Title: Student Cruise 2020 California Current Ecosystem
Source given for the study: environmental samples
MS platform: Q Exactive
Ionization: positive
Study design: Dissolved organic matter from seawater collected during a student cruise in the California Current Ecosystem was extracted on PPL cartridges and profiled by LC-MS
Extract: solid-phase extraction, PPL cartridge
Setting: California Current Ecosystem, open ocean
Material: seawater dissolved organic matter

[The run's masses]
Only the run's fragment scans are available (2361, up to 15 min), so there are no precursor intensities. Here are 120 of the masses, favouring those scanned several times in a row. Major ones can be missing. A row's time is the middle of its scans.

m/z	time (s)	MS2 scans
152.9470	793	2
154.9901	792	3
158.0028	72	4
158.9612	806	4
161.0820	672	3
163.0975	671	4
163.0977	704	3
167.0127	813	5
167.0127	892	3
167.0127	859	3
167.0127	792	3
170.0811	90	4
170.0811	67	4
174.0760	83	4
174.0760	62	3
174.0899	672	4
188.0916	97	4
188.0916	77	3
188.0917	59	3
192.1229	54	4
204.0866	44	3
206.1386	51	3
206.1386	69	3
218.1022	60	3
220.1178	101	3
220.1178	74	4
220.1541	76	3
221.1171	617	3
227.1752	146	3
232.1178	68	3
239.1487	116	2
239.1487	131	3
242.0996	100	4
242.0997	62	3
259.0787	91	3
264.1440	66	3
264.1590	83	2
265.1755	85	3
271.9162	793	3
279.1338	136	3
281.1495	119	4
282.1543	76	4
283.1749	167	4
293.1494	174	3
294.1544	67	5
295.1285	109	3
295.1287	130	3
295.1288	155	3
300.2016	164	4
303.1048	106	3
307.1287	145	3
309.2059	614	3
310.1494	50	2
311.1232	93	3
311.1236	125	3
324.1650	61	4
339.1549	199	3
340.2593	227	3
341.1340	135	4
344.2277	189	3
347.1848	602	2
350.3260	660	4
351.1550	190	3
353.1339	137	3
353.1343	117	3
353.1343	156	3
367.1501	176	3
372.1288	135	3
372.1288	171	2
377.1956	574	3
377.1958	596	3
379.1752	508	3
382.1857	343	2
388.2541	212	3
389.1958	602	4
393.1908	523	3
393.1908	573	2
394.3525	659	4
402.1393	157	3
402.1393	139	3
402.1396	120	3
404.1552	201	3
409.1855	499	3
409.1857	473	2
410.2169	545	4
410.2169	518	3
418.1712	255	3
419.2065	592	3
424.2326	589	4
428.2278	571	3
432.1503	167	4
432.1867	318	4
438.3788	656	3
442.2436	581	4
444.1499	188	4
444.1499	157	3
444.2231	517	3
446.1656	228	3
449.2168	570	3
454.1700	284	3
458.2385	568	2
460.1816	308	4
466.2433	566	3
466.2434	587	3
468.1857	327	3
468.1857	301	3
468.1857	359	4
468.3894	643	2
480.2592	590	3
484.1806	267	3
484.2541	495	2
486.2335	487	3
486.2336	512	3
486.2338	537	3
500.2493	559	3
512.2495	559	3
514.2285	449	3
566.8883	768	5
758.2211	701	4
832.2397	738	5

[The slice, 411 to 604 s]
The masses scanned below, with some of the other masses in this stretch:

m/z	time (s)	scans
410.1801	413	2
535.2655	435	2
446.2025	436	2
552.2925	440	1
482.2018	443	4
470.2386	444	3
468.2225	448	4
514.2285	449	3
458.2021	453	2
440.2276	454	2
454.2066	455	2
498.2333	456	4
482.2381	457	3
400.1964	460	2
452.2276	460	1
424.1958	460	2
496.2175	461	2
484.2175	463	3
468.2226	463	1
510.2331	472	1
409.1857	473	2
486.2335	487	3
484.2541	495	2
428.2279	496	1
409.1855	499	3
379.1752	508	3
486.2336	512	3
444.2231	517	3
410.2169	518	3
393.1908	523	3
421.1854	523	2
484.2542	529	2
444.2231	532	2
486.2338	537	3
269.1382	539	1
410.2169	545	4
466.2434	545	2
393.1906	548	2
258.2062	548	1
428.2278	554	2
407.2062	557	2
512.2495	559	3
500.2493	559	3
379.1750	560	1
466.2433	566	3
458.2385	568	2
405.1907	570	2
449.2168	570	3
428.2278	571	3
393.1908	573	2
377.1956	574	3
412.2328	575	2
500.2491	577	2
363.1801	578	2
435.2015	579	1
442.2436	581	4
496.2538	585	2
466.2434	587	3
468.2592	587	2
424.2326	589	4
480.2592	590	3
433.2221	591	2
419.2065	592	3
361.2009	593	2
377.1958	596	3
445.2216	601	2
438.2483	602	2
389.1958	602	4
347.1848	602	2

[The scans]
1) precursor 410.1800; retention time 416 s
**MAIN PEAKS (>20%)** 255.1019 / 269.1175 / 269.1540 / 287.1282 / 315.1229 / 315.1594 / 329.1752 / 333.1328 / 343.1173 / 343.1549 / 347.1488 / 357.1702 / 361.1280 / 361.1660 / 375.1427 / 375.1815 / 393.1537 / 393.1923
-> Ion formula C20H28NO8+; adduct and structure open.

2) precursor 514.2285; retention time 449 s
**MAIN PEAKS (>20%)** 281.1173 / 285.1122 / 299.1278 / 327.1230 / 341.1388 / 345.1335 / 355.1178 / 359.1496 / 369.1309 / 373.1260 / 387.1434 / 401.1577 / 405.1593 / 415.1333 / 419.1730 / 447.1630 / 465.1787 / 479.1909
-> Ion formula probably C24H36NO11+.

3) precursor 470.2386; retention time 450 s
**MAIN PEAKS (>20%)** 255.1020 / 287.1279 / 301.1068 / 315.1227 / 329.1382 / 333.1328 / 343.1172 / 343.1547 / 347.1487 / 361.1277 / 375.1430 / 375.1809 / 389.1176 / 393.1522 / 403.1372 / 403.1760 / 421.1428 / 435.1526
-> Likely formula C23H32O9 ([M+NH4]+, ion C23H36NO9+). Some main peaks are unassigned, so the spectrum may be mixed.

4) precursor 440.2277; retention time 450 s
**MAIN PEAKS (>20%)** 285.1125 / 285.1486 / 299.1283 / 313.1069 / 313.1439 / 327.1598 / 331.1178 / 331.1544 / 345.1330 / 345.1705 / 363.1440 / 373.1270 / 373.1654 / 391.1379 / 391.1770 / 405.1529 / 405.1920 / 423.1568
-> Likely formula C22H30O8 ([M+NH4]+, ion C22H34NO8+).

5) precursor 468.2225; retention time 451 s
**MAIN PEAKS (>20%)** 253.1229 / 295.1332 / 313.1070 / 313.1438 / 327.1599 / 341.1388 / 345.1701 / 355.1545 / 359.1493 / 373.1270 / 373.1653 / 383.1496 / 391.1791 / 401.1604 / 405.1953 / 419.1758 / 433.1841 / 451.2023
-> Likely formula C23H30O9 ([M+NH4]+, ion C23H34NO9+).

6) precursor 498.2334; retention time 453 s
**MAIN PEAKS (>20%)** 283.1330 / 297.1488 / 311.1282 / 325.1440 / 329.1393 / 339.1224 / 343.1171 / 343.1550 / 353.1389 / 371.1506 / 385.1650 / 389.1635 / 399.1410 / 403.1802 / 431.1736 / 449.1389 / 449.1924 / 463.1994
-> Ion formula C24H36NO10+; adduct and structure open. This scan alone may not settle the call.

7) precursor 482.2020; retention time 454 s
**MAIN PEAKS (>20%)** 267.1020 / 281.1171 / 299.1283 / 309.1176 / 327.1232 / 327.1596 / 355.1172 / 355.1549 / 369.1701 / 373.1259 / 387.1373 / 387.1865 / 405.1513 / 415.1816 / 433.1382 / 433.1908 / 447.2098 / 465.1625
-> Likely formula C23H28O10 ([M+NH4]+, ion C23H32NO10+).

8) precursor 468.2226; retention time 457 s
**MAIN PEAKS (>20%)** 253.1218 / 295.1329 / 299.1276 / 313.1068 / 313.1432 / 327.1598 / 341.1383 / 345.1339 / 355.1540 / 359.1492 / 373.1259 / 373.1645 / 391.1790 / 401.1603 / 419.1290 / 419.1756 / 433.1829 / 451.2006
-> Likely formula C23H30O9 ([M+NH4]+, ion C23H34NO9+).

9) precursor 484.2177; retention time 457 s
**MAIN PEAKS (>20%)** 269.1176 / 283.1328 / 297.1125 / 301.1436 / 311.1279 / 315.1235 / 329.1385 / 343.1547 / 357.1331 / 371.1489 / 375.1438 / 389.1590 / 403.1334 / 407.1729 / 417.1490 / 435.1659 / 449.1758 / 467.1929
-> Likely formula C23H30O10 ([M+NH4]+, ion C23H34NO10+).

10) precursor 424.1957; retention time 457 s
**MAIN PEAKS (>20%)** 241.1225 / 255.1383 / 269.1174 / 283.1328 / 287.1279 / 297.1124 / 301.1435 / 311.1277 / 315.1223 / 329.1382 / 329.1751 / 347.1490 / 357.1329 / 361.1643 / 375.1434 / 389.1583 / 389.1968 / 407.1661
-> Likely formula C21H26O8 ([M+NH4]+, ion C21H30NO8+).

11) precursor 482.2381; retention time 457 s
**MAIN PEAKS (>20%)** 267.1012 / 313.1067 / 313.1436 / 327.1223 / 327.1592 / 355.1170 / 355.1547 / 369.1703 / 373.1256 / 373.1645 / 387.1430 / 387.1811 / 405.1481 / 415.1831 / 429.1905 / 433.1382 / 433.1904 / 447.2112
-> Ion formula C24H36NO9+; adduct and structure open. This scan alone may not settle the call. Some main peaks are unassigned, so the spectrum may be mixed.

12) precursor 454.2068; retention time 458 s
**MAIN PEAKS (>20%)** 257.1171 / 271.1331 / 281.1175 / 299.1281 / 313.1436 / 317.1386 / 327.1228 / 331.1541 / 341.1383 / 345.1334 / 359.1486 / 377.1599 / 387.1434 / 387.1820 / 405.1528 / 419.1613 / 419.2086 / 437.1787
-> Likely formula C22H28O9 ([M+NH4]+, ion C22H32NO9+). Estimated probability 0.98.
Annotated peaks:
  257.1171 = C16H17O3+ (C6H15NO6 lost)
  271.1331 = C17H19O3+ (C5H13NO6 lost)
  313.1436 = C19H21O4+
  317.1386 = C18H21O5+ (C4H11NO4 lost)
  327.1228 = C19H19O5+
  331.1541 = C19H23O5+ (C3H9NO4 lost)
  341.1383 = C20H21O5+
  345.1334 = C19H21O6+
  377.1599 = C20H25O7+ (C2H7NO2 lost)

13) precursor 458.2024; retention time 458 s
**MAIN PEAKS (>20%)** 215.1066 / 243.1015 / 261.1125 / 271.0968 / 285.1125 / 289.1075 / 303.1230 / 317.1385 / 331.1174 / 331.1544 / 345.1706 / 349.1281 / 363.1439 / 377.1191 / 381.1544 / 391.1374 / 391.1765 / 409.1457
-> Likely formula C21H28O10 ([M+NH4]+, ion C21H32NO10+).

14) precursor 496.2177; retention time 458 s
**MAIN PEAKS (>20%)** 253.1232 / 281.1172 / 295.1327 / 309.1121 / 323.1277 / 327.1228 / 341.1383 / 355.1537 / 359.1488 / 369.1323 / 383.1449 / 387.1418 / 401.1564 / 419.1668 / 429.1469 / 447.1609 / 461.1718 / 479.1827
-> Likely formula C24H30O10 ([M+NH4]+, ion C24H34NO10+).

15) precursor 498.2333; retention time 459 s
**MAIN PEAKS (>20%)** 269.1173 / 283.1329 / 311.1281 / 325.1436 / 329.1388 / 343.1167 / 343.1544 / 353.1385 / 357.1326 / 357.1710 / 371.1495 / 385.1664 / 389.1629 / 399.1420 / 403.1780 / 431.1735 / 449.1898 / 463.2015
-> Likely formula C24H32O10 ([M+NH4]+, ion C24H36NO10+).

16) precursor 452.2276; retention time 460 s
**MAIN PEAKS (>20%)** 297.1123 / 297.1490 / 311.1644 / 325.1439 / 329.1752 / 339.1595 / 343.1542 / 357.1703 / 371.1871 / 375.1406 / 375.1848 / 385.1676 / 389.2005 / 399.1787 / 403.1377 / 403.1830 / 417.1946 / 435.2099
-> Likely formula C23H30O8 ([M+NH4]+, ion C23H34NO8+).

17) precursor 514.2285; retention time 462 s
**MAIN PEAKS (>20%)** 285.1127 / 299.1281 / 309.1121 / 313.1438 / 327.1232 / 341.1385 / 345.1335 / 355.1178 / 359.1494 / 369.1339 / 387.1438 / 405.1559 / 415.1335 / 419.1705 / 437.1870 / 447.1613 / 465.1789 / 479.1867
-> Ion formula probably C24H36NO11+.

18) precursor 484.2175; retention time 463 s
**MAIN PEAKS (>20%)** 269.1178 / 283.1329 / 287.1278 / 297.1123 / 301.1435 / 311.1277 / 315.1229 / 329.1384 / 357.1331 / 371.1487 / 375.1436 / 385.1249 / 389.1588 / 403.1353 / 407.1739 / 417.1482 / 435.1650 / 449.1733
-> Likely formula C23H30O10 ([M+NH4]+, ion C23H34NO10+).

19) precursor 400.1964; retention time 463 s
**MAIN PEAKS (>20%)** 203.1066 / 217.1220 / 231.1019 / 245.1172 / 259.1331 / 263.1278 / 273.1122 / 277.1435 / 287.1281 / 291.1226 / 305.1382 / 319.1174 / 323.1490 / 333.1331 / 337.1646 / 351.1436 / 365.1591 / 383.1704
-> Likely formula C19H26O8 ([M+NH4]+, ion C19H30NO8+). Estimated probability 0.98.
Annotated peaks:
  203.1066 = C13H15O2+ (C6H15NO6 lost)
  217.1220 = C14H17O2+ (C5H13NO6 lost)
  259.1331 = C16H19O3+
  263.1278 = C15H19O4+ (C4H11NO4 lost)
  273.1122 = C16H17O4+
  277.1435 = C16H21O4+ (C3H9NO4 lost)
  287.1281 = C17H19O4+
  291.1226 = C16H19O5+
  323.1490 = C17H23O6+ (C2H7NO2 lost)
  333.1331 = C18H21O6+
  337.1646 = C18H25O6+ (CH5NO2 lost)
  383.1704 = C19H27O8+ (NH3 lost)

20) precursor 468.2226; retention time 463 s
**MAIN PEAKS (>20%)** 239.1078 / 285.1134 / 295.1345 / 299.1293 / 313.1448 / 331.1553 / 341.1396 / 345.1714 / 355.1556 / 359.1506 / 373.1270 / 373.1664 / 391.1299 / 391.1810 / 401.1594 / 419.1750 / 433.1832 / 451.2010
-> Likely formula C23H30O9 ([M+NH4]+, ion C23H34NO9+).

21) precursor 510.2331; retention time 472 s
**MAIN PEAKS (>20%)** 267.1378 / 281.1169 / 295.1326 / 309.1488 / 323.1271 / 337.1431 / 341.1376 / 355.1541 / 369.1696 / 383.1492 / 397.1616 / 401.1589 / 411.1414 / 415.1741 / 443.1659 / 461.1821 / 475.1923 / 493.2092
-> Likely formula C25H32O10 ([M+NH4]+, ion C25H36NO10+).

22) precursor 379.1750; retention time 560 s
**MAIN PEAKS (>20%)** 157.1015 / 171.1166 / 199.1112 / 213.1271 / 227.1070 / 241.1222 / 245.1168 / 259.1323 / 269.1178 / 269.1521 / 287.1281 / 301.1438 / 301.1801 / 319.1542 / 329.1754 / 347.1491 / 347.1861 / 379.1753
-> Likely formula C20H26O7 ([M+H]+, ion C20H27O7+). Estimated probability 0.73.
Annotated peaks:
  157.1015 = C12H13+
  171.1166 = C13H15+
  213.1271 = C15H17O+ (C5H10O6 lost)
  227.1070 = C15H15O2+ (C5H12O5 lost)
  241.1222 = C16H17O2+ (C4H10O5 lost)
  269.1178 = C17H17O3+
  287.1281 = C17H19O4+ (C3H8O3 lost)
  301.1438 = C18H21O4+ (C2H6O3 lost)
  301.1801 = C19H25O3+ (CH2O4 lost)
  319.1542 = C18H23O5+ (C2H4O2 lost)
  347.1491 = C19H23O6+ (CH4O lost)
  379.1753 = C20H27O7+ (precursor)

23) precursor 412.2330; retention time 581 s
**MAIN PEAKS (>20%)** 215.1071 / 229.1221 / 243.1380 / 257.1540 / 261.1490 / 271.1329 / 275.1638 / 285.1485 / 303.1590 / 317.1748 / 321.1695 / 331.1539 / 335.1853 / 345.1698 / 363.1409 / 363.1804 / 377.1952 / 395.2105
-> Likely formula C21H30O7 ([M+NH4]+, ion C21H34NO7+). Estimated probability 0.97.
Annotated peaks:
  215.1071 = C14H15O2+
  261.1490 = C16H21O3+ (C5H13NO4 lost)
  285.1485 = C18H21O3+
  303.1590 = C18H23O4+
  317.1748 = C19H25O4+
  321.1695 = C18H25O5+ (C3H9NO2 lost)
  331.1539 = C19H23O5+
  335.1853 = C19H27O5+ (C2H7NO2 lost)
  345.1698 = C20H25O5+
  363.1804 = C20H27O6+

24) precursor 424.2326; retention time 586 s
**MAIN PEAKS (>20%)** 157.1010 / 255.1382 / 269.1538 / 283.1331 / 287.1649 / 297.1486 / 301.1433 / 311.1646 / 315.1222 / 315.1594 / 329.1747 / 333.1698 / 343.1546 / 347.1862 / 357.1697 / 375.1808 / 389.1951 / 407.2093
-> Likely formula C22H30O7 ([M+NH4]+, ion C22H34NO7+). Estimated probability 0.95.
Annotated peaks:
  157.1010 = C12H13+
  287.1649 = C18H23O3+ (C4H11NO4 lost)
  297.1486 = C19H21O3+
  311.1646 = C20H23O3+
  315.1594 = C19H23O4+
  329.1747 = C20H25O4+
  333.1698 = C19H25O5+ (C3H9NO2 lost)
  343.1546 = C20H23O5+
  347.1862 = C20H27O5+ (C2H7NO2 lost)
  357.1697 = C21H25O5+
  375.1808 = C21H27O6+

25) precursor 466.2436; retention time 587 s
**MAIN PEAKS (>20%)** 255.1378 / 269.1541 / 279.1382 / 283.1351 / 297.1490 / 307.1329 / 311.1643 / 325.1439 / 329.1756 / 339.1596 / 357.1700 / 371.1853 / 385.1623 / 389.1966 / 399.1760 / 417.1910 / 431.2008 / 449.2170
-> Likely formula C24H32O8 ([M+NH4]+, ion C24H36NO8+). Estimated probability 0.95.
Annotated peaks:
  255.1378 = C17H19O2+
  269.1541 = C18H21O2+ (C6H15NO6 lost)
  329.1756 = C20H25O4+ (C4H11NO4 lost)
  339.1596 = C21H23O4+
  357.1700 = C21H25O5+
  371.1853 = C22H27O5+
  389.1966 = C22H29O6+ (C2H7NO2 lost)
  417.1910 = C23H29O7+
  449.2170 = C24H33O8+ (NH3 lost)

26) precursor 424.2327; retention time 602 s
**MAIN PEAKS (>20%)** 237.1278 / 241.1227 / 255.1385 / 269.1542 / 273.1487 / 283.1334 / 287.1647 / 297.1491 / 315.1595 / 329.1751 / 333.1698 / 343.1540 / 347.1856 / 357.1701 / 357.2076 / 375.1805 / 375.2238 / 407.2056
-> Likely formula C22H30O7 ([M+NH4]+, ion C22H34NO7+). Estimated probability 0.98.
Annotated peaks:
  273.1487 = C17H21O3+ (C5H13NO4 lost)
  287.1647 = C18H23O3+ (C4H11NO4 lost)
  297.1491 = C19H21O3+
  315.1595 = C19H23O4+
  329.1751 = C20H25O4+
  333.1698 = C19H25O5+ (C3H9NO2 lost)
  343.1540 = C20H23O5+
  347.1856 = C20H27O5+ (C2H7NO2 lost)
  357.1701 = C21H25O5+
  375.1805 = C21H27O6+

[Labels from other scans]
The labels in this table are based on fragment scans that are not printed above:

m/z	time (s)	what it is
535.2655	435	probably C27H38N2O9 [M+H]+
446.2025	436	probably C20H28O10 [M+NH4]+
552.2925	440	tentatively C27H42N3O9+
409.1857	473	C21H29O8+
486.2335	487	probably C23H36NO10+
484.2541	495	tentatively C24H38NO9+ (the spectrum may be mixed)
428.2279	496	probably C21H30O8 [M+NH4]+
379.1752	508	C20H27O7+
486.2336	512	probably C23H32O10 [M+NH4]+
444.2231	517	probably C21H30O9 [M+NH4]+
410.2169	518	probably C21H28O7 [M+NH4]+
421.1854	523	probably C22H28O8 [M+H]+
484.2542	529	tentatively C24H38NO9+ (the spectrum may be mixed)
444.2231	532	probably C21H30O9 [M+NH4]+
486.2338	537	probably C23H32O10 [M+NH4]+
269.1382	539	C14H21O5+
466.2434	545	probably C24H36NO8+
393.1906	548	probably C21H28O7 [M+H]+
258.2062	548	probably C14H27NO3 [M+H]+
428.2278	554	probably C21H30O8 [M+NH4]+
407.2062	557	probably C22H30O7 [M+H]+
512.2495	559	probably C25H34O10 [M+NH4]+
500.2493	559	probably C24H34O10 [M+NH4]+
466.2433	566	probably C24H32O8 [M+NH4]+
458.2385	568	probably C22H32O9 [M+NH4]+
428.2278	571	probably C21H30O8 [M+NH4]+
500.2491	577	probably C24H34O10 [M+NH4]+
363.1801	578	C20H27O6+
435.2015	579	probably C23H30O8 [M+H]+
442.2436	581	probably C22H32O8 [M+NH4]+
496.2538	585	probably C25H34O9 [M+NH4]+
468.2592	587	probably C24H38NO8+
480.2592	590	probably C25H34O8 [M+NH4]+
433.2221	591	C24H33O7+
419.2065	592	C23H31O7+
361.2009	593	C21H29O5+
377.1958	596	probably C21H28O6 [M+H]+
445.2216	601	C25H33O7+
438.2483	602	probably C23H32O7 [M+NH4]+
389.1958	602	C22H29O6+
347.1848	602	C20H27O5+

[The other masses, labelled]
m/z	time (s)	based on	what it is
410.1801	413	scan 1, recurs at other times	probably C20H28NO8+ (perhaps background, or a peak's tail)
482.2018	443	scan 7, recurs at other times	probably C23H28O10 [M+NH4]+ (perhaps background, or a peak's tail)
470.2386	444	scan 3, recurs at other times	probably C23H32O9 [M+NH4]+ (the spectrum may be mixed) (perhaps background, or a peak's tail)
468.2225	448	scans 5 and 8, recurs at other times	probably C23H30O9 [M+NH4]+ (perhaps background, or a peak's tail)
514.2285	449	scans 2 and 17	tentatively C24H36NO11+
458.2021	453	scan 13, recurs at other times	probably C21H28O10 [M+NH4]+ (perhaps background, or a peak's tail)
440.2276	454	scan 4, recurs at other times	probably C22H30O8 [M+NH4]+ (perhaps background, or a peak's tail)
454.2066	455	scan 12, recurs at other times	probably C22H28O9 [M+NH4]+ (perhaps background, or a peak's tail)
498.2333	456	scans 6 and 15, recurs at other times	probably C24H32O10 [M+NH4]+ (perhaps background, or a peak's tail)
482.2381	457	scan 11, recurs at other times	probably C24H36NO9+ (the spectrum may be mixed) (perhaps background, or a peak's tail)
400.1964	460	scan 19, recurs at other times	probably C19H26O8 [M+NH4]+ (perhaps background, or a peak's tail)
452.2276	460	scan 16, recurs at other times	probably C23H30O8 [M+NH4]+ (perhaps background, or a peak's tail)
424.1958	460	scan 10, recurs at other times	probably C21H26O8 [M+NH4]+ (perhaps background, or a peak's tail)
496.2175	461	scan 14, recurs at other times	probably C24H30O10 [M+NH4]+ (perhaps background, or a peak's tail)
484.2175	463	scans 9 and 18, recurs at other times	probably C23H30O10 [M+NH4]+ (perhaps background, or a peak's tail)
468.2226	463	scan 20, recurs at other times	probably C23H30O9 [M+NH4]+ (perhaps background, or a peak's tail)
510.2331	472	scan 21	probably C25H32O10 [M+NH4]+
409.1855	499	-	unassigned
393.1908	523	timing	probably [M+H]+ of the molecule that gives 410.2169 (C21H28O7)
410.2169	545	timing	probably [M+NH4]+ of the molecule that gives 393.1906 (C21H28O7)
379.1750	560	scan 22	probably C20H26O7 [M+H]+
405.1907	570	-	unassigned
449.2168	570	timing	probably [M+H]+ of the molecule that gives 466.2433 (C24H32O8)
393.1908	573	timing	probably [M+H-H2O]+ of the molecule that gives 428.2278 (C21H30O8)
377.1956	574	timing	probably [M+H-H2O]+ of the molecule that gives 412.2328 (C21H30O7)
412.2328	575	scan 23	probably C21H30O7 [M+NH4]+
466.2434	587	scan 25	probably C24H32O8 [M+NH4]+
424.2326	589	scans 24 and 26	probably C22H30O7 [M+NH4]+

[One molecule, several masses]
- At 518 s, 2 masses probably come from one molecule, C21H28O7: 410.2169 [M+NH4]+ and 393.1908 [M+H]+.
- At 548 s, 2 masses probably come from one molecule, C21H28O7: 393.1906 [M+H]+ and 410.2169 [M+NH4]+.
- At 566 s, 2 masses probably come from one molecule, C24H32O8: 466.2433 [M+NH4]+ and 449.2168 [M+H]+.
- At 571 s, 2 masses probably come from one molecule, C21H30O8: 428.2278 [M+NH4]+ and 393.1908 [M+H-H2O]+.
- At 575 s, 2 masses probably come from one molecule, C21H30O7: 412.2328 [M+NH4]+ and 377.1956 [M+H-H2O]+.